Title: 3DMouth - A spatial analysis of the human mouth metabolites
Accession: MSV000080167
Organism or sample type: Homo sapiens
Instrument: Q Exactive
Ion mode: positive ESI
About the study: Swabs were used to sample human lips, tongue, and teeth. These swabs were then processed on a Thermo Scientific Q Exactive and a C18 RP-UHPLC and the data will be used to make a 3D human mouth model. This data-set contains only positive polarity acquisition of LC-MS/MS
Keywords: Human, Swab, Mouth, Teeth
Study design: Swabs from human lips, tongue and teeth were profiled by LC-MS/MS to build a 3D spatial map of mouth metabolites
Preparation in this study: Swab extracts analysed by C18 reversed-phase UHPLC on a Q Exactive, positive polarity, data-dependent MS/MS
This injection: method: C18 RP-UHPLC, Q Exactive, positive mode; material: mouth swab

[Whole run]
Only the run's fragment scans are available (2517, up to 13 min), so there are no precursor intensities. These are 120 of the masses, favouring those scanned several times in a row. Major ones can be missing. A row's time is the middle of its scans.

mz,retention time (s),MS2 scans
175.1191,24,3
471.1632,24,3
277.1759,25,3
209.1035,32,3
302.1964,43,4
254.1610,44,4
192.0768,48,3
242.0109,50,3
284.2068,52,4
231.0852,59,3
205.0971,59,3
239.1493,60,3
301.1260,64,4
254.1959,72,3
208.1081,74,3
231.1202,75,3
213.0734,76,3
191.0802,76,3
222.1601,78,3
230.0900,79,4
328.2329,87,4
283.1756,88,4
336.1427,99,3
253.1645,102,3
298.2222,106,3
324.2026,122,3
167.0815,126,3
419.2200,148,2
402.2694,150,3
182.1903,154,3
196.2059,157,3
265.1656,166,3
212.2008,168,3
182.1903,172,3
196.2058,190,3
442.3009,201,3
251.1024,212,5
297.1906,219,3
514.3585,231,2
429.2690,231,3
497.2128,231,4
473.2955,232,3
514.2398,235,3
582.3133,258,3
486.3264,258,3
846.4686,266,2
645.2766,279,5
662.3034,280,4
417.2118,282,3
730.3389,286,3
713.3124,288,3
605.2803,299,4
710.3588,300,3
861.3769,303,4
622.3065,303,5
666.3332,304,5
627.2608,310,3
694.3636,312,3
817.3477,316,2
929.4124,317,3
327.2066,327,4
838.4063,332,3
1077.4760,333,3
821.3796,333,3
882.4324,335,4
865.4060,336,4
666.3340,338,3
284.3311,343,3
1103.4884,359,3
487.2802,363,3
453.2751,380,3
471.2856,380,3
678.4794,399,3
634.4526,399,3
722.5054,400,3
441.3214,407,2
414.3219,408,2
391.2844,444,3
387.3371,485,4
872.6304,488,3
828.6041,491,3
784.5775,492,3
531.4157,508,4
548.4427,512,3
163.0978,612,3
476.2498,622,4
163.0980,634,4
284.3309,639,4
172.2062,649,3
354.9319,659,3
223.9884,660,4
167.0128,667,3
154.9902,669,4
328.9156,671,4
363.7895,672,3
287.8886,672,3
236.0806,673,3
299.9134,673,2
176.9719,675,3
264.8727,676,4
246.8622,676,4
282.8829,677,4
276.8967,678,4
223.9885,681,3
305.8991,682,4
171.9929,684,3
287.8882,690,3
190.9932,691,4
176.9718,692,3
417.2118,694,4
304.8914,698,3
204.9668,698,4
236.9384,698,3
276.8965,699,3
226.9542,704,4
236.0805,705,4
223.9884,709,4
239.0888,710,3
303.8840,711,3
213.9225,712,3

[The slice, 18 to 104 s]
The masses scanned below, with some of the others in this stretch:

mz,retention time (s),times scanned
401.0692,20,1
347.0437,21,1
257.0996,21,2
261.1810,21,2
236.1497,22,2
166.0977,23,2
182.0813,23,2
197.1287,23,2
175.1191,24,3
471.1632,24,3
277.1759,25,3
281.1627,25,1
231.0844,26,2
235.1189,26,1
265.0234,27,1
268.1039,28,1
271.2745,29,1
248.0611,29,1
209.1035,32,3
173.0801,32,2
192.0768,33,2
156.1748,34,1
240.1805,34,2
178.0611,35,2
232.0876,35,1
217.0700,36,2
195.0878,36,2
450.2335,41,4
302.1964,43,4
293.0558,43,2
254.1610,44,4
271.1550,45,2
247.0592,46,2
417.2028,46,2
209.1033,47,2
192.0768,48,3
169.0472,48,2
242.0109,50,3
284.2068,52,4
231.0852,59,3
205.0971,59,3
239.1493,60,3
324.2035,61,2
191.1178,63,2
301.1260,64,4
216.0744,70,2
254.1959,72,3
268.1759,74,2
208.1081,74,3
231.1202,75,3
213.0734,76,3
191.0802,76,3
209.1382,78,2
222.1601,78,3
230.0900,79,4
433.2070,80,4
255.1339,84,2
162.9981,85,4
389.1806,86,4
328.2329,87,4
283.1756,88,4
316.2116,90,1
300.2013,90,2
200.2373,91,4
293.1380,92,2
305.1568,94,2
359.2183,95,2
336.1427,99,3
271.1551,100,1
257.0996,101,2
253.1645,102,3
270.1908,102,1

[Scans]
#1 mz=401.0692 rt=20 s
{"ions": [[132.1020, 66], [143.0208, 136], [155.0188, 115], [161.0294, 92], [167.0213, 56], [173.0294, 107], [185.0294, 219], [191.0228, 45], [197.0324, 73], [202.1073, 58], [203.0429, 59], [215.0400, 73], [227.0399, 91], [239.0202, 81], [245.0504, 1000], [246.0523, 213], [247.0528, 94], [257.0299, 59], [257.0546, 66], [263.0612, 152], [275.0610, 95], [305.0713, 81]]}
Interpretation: No confident formula. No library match.

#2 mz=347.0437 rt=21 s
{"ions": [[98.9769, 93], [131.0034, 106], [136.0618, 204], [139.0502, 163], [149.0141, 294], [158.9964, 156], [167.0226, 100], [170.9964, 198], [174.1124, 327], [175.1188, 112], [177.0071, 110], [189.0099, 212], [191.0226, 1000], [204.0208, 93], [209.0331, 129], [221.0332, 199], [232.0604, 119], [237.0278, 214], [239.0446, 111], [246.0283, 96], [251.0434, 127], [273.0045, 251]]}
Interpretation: Fragments with one fitting formula: 139.0502 C6H7N2O2+. No confident formula. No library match.

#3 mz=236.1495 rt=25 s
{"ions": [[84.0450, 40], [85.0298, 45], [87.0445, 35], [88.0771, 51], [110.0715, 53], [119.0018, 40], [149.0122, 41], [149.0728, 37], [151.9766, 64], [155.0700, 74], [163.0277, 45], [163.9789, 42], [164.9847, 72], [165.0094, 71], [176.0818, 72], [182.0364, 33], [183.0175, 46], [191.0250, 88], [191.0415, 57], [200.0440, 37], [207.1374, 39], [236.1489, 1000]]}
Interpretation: Fragments with one fitting formula: 110.0715 C5H8N3+, 87.0445 C4H7O2+. Possible markers: 110.0715 (histidine immonium). No confident formula. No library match.

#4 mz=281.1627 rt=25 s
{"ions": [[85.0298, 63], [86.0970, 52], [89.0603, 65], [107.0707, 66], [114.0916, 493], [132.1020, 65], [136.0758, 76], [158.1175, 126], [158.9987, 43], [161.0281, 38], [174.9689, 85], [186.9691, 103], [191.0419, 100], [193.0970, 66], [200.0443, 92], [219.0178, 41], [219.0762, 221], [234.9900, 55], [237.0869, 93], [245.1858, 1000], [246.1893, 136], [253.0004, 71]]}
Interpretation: Mass differences fit HCl to 245.1858. Fragments with one fitting formula: 114.0916 C6H12NO+, 107.0707 C4H11O3+, 89.0603 C4H9O2+, 86.0970 C5H12N+. No confident formula. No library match.

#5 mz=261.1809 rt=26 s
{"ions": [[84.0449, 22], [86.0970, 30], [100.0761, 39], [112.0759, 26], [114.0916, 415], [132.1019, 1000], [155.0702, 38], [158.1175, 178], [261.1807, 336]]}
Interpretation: Ion formula probably C12H25N2O4+. Confidence 0.85.
Peak assignments:
114.0916 C6H12NO+ (loss of C6H13NO3)
132.1019 C6H14NO2+ (loss of C6H11NO2)
158.1175 C8H16NO2+ (loss of C4H9NO2)
261.1807 C12H25N2O4+ precursor

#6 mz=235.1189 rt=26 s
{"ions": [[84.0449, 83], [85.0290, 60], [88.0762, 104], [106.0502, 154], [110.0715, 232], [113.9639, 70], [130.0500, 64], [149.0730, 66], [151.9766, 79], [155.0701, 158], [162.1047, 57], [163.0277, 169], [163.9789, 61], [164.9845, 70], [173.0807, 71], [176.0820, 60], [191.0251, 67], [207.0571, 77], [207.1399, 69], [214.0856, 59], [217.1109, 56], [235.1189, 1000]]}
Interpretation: Tentatively Cyclo(his-pro), O=C1C(Cc2cnc[nH]2)N=C(O)C2CCCN12 (C11H14N4O2, [M+H]+).

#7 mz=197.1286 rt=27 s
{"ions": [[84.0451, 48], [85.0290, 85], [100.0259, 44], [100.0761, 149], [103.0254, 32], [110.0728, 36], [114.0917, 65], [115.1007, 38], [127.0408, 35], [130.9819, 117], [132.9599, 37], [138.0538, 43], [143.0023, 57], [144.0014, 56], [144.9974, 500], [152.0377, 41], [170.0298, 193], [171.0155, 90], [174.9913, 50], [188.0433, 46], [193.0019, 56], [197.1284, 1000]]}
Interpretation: Composition C10H17N2O2+; not identified further. A better scan would help confirm this.

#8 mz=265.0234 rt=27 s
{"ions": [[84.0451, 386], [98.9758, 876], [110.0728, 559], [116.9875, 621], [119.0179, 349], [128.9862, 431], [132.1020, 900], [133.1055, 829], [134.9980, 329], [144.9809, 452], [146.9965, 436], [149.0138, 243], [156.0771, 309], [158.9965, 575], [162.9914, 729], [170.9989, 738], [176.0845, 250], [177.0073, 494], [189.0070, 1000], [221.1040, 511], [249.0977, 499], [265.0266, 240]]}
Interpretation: Reads as metal adduct ion. Confidence 0.57.

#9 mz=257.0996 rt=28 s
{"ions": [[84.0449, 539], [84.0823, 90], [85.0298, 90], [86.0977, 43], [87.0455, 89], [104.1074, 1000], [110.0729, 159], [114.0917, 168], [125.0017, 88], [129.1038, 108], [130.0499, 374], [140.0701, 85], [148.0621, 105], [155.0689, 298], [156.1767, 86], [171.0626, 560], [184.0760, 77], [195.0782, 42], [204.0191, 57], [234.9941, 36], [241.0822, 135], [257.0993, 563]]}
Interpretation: Fragments with one fitting formula: 148.0621 C6H6N5+, 114.0917 C6H12NO+, 104.1074 C5H14NO+, 84.0449 C4H6NO+. Possible markers: 104.1074 (choline), 84.0449 (glutamate or glutamine fragment). No confident formula. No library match.

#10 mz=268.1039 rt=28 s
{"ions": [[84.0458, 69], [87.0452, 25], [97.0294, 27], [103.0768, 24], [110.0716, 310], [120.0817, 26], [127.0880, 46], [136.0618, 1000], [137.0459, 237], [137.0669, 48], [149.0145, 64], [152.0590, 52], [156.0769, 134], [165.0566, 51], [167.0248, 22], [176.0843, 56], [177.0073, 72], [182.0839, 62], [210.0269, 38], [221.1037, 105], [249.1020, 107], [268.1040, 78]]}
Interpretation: Tentatively Adenosine, Nc1ncnc2c1ncn2C1OC(CO)C(O)C1O (C10H13N5O4, [M+H]+). Confidence 0.57.
Ranked candidates for C10H13N5O4 [M+H]+:
Adenosine, Nc1ncnc2c1ncn2C1OC(CO)C(O)C1O 57%
2-(hydroxymethyl)-5-(2-imino-1H-purin-9-yl)oxolane-3,4-diol, N=c1nc2c(c[nH]1)ncn2C1OC(CO)C(O)C1O 4%
2-(6-aminopurin-9-yl)oxane-3,4,5-triol, Nc1ncnc2c1ncn2C1OCC(O)C(O)C1O 3%
none of these 36%
Peak assignments:
110.0716 C5H8N3+ (loss of C5H6N2O4)
136.0618 C5H6N5+ (loss of C5H8O4)
137.0459 C5H5N4O+ (loss of C5H9NO3)
156.0769 C6H10N3O2+ (loss of C4H4N2O2)
268.1040 C10H14N5O4+ precursor

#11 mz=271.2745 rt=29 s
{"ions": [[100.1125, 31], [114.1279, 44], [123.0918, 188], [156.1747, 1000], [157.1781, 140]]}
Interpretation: Likely formula C16H34N2O ([M+H]+, ion C16H35N2O+). Confidence 0.86.
Peak assignments:
114.1279 C7H16N+ (loss of C9H19NO)
156.1747 C10H22N+ (loss of C6H13NO)

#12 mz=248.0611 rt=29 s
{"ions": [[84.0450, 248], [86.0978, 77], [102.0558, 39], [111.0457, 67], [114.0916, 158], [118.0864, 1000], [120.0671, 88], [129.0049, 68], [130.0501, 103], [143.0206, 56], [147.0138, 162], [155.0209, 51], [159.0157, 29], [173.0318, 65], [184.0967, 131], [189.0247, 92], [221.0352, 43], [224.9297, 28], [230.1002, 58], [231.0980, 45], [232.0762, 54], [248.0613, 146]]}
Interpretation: Fragments with one fitting formula: 84.0450 C4H6NO+. Possible markers: 84.0450 (glutamate or glutamine fragment). No confident formula. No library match.

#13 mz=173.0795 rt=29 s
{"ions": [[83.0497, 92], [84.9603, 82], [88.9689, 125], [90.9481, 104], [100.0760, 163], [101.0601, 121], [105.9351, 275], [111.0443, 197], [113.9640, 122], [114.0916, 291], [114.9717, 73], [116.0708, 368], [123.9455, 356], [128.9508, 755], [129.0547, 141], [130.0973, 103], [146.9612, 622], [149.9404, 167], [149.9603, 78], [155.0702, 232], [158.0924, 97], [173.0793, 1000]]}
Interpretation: Reads as inorganic or metal-containing ion. A better scan would help confirm this. Confidence 0.75.

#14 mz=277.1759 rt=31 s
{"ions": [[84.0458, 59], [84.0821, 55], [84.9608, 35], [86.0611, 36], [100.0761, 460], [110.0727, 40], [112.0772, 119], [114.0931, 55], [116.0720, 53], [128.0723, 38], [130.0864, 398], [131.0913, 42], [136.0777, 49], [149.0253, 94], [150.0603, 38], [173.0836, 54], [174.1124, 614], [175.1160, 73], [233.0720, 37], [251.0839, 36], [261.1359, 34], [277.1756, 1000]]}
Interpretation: Likely formula C12H24N2O5 ([M+H]+, ion C12H25N2O5+). A better scan would help confirm this. Confidence 0.86.
Ranked candidates for C12H24N2O5 [M+H]+:
[O-][N+]1(CCOCC[N+]2([O-])CCOCC2)CCOCC1 (in silico) 13%
4-[2-(2-morpholin-4-yloxyethoxy)ethoxy]morpholine, C(CON1CCOCC1)OCCON1CCOCC1 3%
none of these 84%
Peak assignments:
86.0611 C4H8NO+ (loss of C8H17NO4)
100.0761 C5H10NO+ (loss of C7H15NO4)
130.0864 C6H12NO2+ (loss of C6H13NO3)
174.1124 C8H16NO3+ (loss of C4H9NO2)
277.1756 C12H25N2O5+ precursor

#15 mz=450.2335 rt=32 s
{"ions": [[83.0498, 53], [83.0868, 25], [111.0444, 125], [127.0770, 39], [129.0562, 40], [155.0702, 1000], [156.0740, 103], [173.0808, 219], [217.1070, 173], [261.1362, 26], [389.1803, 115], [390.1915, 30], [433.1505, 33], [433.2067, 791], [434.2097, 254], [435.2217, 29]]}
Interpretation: [M+NH4]+ of C20H32O10, probably 1,4,7,14,17,20-hexaoxacyclohexacosane-8,13,21,26-tetrone, O=C1CCCCC(=O)OCCOCCOC(=O)CCCCC(=O)OCCOCCO1. Confidence 0.74.
Ranked candidates for C20H32O10 [M+NH4]+:
1,4,7,14,17,20-hexaoxacyclohexacosane-8,13,21,26-tetrone, O=C1CCCCC(=O)OCCOCCOC(=O)CCCCC(=O)OCCOCCO1 74%
none of these 26%
Peak assignments:
83.0498 C5H7O+
111.0444 C6H7O2+
217.1070 C10H17O5+
389.1803 C18H29O9+ (loss of C2H7NO)
433.2067 C20H33O10+ (loss of NH3)

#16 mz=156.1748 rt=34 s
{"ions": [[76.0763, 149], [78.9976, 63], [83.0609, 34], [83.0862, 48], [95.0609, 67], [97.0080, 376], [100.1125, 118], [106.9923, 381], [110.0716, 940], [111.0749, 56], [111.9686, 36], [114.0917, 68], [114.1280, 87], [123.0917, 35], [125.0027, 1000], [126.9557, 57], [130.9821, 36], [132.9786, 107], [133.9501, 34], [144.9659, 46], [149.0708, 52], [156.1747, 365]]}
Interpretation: Composition C10H22N+; not identified further. Much of the strong signal is not assigned to this ion.

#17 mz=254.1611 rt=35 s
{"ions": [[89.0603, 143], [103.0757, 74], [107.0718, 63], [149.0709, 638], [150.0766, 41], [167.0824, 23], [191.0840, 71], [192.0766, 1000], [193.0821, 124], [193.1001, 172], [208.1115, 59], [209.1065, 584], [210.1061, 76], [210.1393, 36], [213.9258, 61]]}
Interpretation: Ion formula probably C10H24NO6+. This spectrum alone may not be enough to confirm it. Much of the strong signal is not assigned to this ion.

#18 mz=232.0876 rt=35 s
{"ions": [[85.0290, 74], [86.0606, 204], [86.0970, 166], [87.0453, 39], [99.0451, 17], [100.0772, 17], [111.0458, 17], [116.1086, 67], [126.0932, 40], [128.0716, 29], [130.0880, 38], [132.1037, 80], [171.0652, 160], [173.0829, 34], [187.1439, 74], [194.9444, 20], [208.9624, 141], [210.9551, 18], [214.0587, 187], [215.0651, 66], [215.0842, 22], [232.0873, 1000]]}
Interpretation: Fragments with one fitting formula: 128.0716 C6H10NO2+, 99.0451 C5H7O2+. No confident formula. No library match.

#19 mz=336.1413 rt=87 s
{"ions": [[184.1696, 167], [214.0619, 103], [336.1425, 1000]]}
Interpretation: Ion formula probably C16H19N5NaO2+. A better scan would help confirm this.

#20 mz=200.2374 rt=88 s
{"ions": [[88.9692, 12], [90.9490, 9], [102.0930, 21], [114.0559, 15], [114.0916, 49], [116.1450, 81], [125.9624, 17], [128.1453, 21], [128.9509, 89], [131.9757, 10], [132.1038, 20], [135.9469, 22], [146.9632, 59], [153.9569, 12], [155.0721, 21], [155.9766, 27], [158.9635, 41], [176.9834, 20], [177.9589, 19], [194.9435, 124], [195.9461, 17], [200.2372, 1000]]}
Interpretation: Ion formula probably C13H30N+. A better scan would help confirm this.

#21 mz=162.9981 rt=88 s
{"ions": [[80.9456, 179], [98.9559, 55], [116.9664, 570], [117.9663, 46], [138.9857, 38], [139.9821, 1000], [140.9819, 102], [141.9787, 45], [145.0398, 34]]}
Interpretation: Reads as inorganic or metal-containing ion. Confidence 0.80.

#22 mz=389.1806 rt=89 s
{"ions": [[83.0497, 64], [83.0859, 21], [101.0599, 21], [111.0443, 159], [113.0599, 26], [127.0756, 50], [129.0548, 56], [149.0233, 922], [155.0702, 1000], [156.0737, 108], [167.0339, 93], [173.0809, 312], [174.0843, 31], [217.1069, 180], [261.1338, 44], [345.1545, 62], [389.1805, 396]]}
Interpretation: Tentatively 1,4,7,14,17-pentaoxacyclotricosane-8,13,18,23-tetrone, O=C1CCCCC(=O)OCCOC(=O)CCCCC(=O)OCCOCCO1 (C18H28O9, [M+H]+). Confidence 0.65.
Ranked candidates for C18H28O9 [M+H]+:
1,4,7,14,17-pentaoxacyclotricosane-8,13,18,23-tetrone, O=C1CCCCC(=O)OCCOC(=O)CCCCC(=O)OCCOCCO1 65%
none of these 35%
Peak assignments:
83.0497 C5H7O+
111.0443 C6H7O2+
127.0756 C7H11O2+
129.0548 C6H9O3+
149.0233 C8H5O3+
167.0339 C8H7O4+
217.1069 C10H17O5+ (loss of C8H12O4)
261.1338 C12H21O6+ (loss of C6H8O3)
345.1545 C16H25O8+ (loss of C2H4O)
389.1805 C18H29O9+ precursor

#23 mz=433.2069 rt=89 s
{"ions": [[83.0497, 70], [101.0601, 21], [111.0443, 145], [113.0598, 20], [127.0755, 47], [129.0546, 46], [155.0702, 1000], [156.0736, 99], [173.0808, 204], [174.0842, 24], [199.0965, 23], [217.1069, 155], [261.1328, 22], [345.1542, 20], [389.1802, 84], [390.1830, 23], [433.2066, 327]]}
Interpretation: Tentatively 1,4,7,14,17,20-hexaoxacyclohexacosane-8,13,21,26-tetrone, O=C1CCCCC(=O)OCCOCCOC(=O)CCCCC(=O)OCCOCCO1 (C20H32O10, [M+H]+). Confidence 0.67. Likely class: Carboxylic acids and derivatives.
Ranked candidates for C20H32O10 [M+H]+:
1,4,7,14,17,20-hexaoxacyclohexacosane-8,13,21,26-tetrone, O=C1CCCCC(=O)OCCOCCOC(=O)CCCCC(=O)OCCOCCO1 67%
none of these 33%
Peak assignments:
83.0497 C5H7O+
111.0443 C6H7O2+
127.0755 C7H11O2+
129.0546 C6H9O3+
217.1069 C10H17O5+
389.1802 C18H29O9+ (loss of C2H4O)
433.2066 C20H33O10+ precursor

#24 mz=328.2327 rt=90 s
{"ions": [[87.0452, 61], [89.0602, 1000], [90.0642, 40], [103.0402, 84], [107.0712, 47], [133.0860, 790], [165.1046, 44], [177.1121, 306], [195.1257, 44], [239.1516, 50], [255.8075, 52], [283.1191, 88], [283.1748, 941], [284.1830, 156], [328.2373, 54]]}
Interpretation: Tentatively CCOCCOCCOCCOCCOCCOCCO (C14H30O7, [M+NH4]+). Confidence 0.62. Likely class: Organooxygen compounds.
Ranked candidates for C14H30O7 [M+NH4]+:
CCOCCOCCOCCOCCOCCOCCO 62%
none of these 38%
Peak assignments:
87.0452 C4H7O2+
89.0602 C4H9O2+
103.0402 C4H7O3+
107.0712 C4H11O3+
177.1121 C8H17O4+
283.1748 C12H27O7+ (loss of C2H7N)
328.2373 C14H34NO7+ precursor

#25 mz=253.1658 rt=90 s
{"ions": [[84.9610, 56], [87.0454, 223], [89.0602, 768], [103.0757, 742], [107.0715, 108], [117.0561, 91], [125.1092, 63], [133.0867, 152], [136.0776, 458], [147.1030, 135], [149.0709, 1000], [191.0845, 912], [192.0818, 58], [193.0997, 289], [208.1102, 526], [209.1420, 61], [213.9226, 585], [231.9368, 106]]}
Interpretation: Ion formula probably C11H25O6+. A better scan would help confirm this. Much of the strong signal is not assigned to this ion.

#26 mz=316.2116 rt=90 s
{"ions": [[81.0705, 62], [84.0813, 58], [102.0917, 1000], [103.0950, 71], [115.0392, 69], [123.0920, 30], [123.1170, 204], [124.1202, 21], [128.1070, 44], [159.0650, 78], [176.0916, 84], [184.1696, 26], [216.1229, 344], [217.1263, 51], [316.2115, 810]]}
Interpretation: Likely formula C16H29NO5 ([M+H]+, ion C16H30NO5+). Confidence 0.89.
Ranked candidates for C16H29NO5 [M+H]+:
COC(=O)CCC(=O)OCCN1C(C)(C)CC(O)CC1(C)C 11%
CC1(C)CC(OC(=O)CCCC(=O)O)CC(C)(C)N1CCO (in silico) 3%
COC(=O)CCC(=O)OC1CC(C)(C)N(CCO)C(C)(C)C1 (in silico) 3%
none of these 83%
Peak assignments:
81.0705 C6H9+
84.0813 C5H10N+
102.0917 C5H12NO+
115.0392 C5H7O3+
123.1170 C9H15+ (loss of C7H15NO5)
128.1070 C7H14NO+ (loss of C9H16O4)
159.0650 C7H11O4+ (loss of C9H19NO)
176.0916 C7H14NO4+ (loss of C9H16O)
216.1229 C10H18NO4+ (loss of C6H12O)
316.2115 C16H30NO5+ precursor

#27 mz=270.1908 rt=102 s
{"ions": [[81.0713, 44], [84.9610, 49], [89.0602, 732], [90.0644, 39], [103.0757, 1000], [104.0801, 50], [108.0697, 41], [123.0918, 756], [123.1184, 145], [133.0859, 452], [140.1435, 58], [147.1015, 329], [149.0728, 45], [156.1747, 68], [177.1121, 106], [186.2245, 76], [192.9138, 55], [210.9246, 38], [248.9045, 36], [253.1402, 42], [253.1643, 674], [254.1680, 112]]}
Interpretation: C11H24O6, seen as [M+NH4]+; assigned to 2,5,8,11,14-Pentaoxahexadecan-16-ol, COCCOCCOCCOCCOCCO. Confidence 0.91.
Ranked candidates for C11H24O6 [M+NH4]+:
2,5,8,11,14-Pentaoxahexadecan-16-ol, COCCOCCOCCOCCOCCO 91%
none of these 9%
Peak assignments:
89.0602 C4H9O2+
103.0757 C5H11O2+ (*CCOCCOC)
147.1015 C7H15O3+ (*CCOCCOCCOC)
156.1747 C10H22N+
177.1121 C8H17O4+
253.1643 C11H25O6+ (loss of NH3)

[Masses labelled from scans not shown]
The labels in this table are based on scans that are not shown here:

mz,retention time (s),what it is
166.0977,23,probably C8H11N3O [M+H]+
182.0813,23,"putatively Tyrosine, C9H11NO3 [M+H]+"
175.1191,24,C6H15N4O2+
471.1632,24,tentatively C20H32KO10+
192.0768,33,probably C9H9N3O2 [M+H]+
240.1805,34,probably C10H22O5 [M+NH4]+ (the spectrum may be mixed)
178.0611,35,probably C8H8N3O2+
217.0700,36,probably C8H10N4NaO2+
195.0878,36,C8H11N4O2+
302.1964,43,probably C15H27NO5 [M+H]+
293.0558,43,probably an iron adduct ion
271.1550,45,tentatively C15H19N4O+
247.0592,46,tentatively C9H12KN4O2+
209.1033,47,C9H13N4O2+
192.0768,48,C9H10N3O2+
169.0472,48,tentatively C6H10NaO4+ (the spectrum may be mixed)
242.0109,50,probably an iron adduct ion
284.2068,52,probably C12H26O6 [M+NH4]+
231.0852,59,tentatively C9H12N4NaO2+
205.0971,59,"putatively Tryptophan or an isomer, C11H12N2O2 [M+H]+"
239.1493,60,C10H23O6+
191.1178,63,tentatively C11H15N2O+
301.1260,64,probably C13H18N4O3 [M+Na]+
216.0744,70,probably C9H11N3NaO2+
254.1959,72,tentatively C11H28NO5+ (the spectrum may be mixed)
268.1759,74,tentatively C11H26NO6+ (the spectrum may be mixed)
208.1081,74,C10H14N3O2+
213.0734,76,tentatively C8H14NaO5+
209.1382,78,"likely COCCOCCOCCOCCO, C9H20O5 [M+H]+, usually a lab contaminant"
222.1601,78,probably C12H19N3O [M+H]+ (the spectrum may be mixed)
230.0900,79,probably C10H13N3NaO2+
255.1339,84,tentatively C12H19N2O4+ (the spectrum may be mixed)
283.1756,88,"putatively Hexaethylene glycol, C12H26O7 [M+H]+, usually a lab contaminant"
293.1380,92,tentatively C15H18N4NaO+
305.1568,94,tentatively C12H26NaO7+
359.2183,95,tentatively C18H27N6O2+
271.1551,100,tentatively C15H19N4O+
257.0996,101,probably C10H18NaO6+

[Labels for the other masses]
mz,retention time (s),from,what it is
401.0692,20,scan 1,not assigned
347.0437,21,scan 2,not assigned
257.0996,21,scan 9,not assigned
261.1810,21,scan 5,tentatively C12H25N2O4+
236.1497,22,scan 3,not assigned
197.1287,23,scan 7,probably C10H17N2O2+
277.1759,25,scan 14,probably C12H24N2O5 [M+H]+
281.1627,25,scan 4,not assigned
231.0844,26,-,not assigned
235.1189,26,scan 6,"tentatively Cyclo(his-pro), C11H14N4O2 [M+H]+"
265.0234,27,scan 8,probably a metal adduct ion
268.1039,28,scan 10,"tentatively Adenosine, C10H13N5O4 [M+H]+"
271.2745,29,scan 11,probably C16H34N2O [M+H]+
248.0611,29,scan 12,not assigned
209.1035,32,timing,probably [M+NH4]+ of the molecule that gives 192.0768 (C9H9N3O2)
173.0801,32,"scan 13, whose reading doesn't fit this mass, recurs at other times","not assigned (perhaps background, or a peak's tail)"
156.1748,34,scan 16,probably C10H22N+ (the spectrum may be mixed)
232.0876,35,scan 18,not assigned
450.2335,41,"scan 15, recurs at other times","likely 1,4,7,14,17,20-hexaoxacyclohexacosane-8,13,21,26-tetrone, C20H32O10 [M+NH4]+, usually a lab contaminant (perhaps background, or a peak's tail)"
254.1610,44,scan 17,tentatively C10H24NO6+ (the spectrum may be mixed)
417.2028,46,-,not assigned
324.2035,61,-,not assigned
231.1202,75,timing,"probably [M+Na]+ of the molecule that gives 209.1382 (likely COCCOCCOCCOCCO), usually a lab contaminant"
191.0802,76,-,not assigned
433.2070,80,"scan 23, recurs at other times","tentatively 1,4,7,14,17,20-hexaoxacyclohexacosane-8,13,21,26-tetrone, C20H32O10 [M+H]+, usually a lab contaminant (perhaps background, or a peak's tail)"
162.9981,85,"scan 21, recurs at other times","probably an inorganic or metal-containing ion (perhaps background, or a peak's tail)"
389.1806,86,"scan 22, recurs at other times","tentatively 1,4,7,14,17-pentaoxacyclotricosane-8,13,18,23-tetrone, C18H28O9 [M+H]+, usually a lab contaminant (perhaps background, or a peak's tail)"
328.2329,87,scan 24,"tentatively CCOCCOCCOCCOCCOCCOCCO, C14H30O7 [M+NH4]+, usually a lab contaminant"
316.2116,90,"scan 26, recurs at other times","probably C16H29NO5 [M+H]+ (perhaps background, or a peak's tail)"
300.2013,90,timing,"probably [M+NH4]+ of the molecule that gives 283.1756 (putatively Hexaethylene glycol), usually a lab contaminant"
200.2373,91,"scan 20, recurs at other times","tentatively C13H30N+ (perhaps background, or a peak's tail)"
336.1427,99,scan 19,tentatively C16H19N5NaO2+
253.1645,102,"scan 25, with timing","probably [M+H]+ of the molecule that gives 270.1908 (2,5,8,11,14-Pentaoxahexadecan-16-ol), usually a lab contaminant"
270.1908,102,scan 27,"2,5,8,11,14-Pentaoxahexadecan-16-ol, C11H24O6 [M+NH4]+, usually a lab contaminant"

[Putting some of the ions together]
- At 33 s, 2 masses probably come from one molecule, C9H9N3O2: 192.0768 [M+H]+ and 209.1035 [M+NH4]+.
- At 78 s, 2 masses probably come from one molecule, likely COCCOCCOCCOCCO (C9H20O5), usually a lab contaminant: 209.1382 [M+H]+ and 231.1202 [M+Na]+.
- At 88 s, 2 masses probably come from one molecule, putatively Hexaethylene glycol (C12H26O7), usually a lab contaminant: 283.1756 [M+H]+ and 300.2013 [M+NH4]+.
- At 102 s, 2 masses probably come from one molecule, 2,5,8,11,14-Pentaoxahexadecan-16-ol (C11H24O6), usually a lab contaminant: 270.1908 [M+NH4]+ and 253.1645 [M+H]+.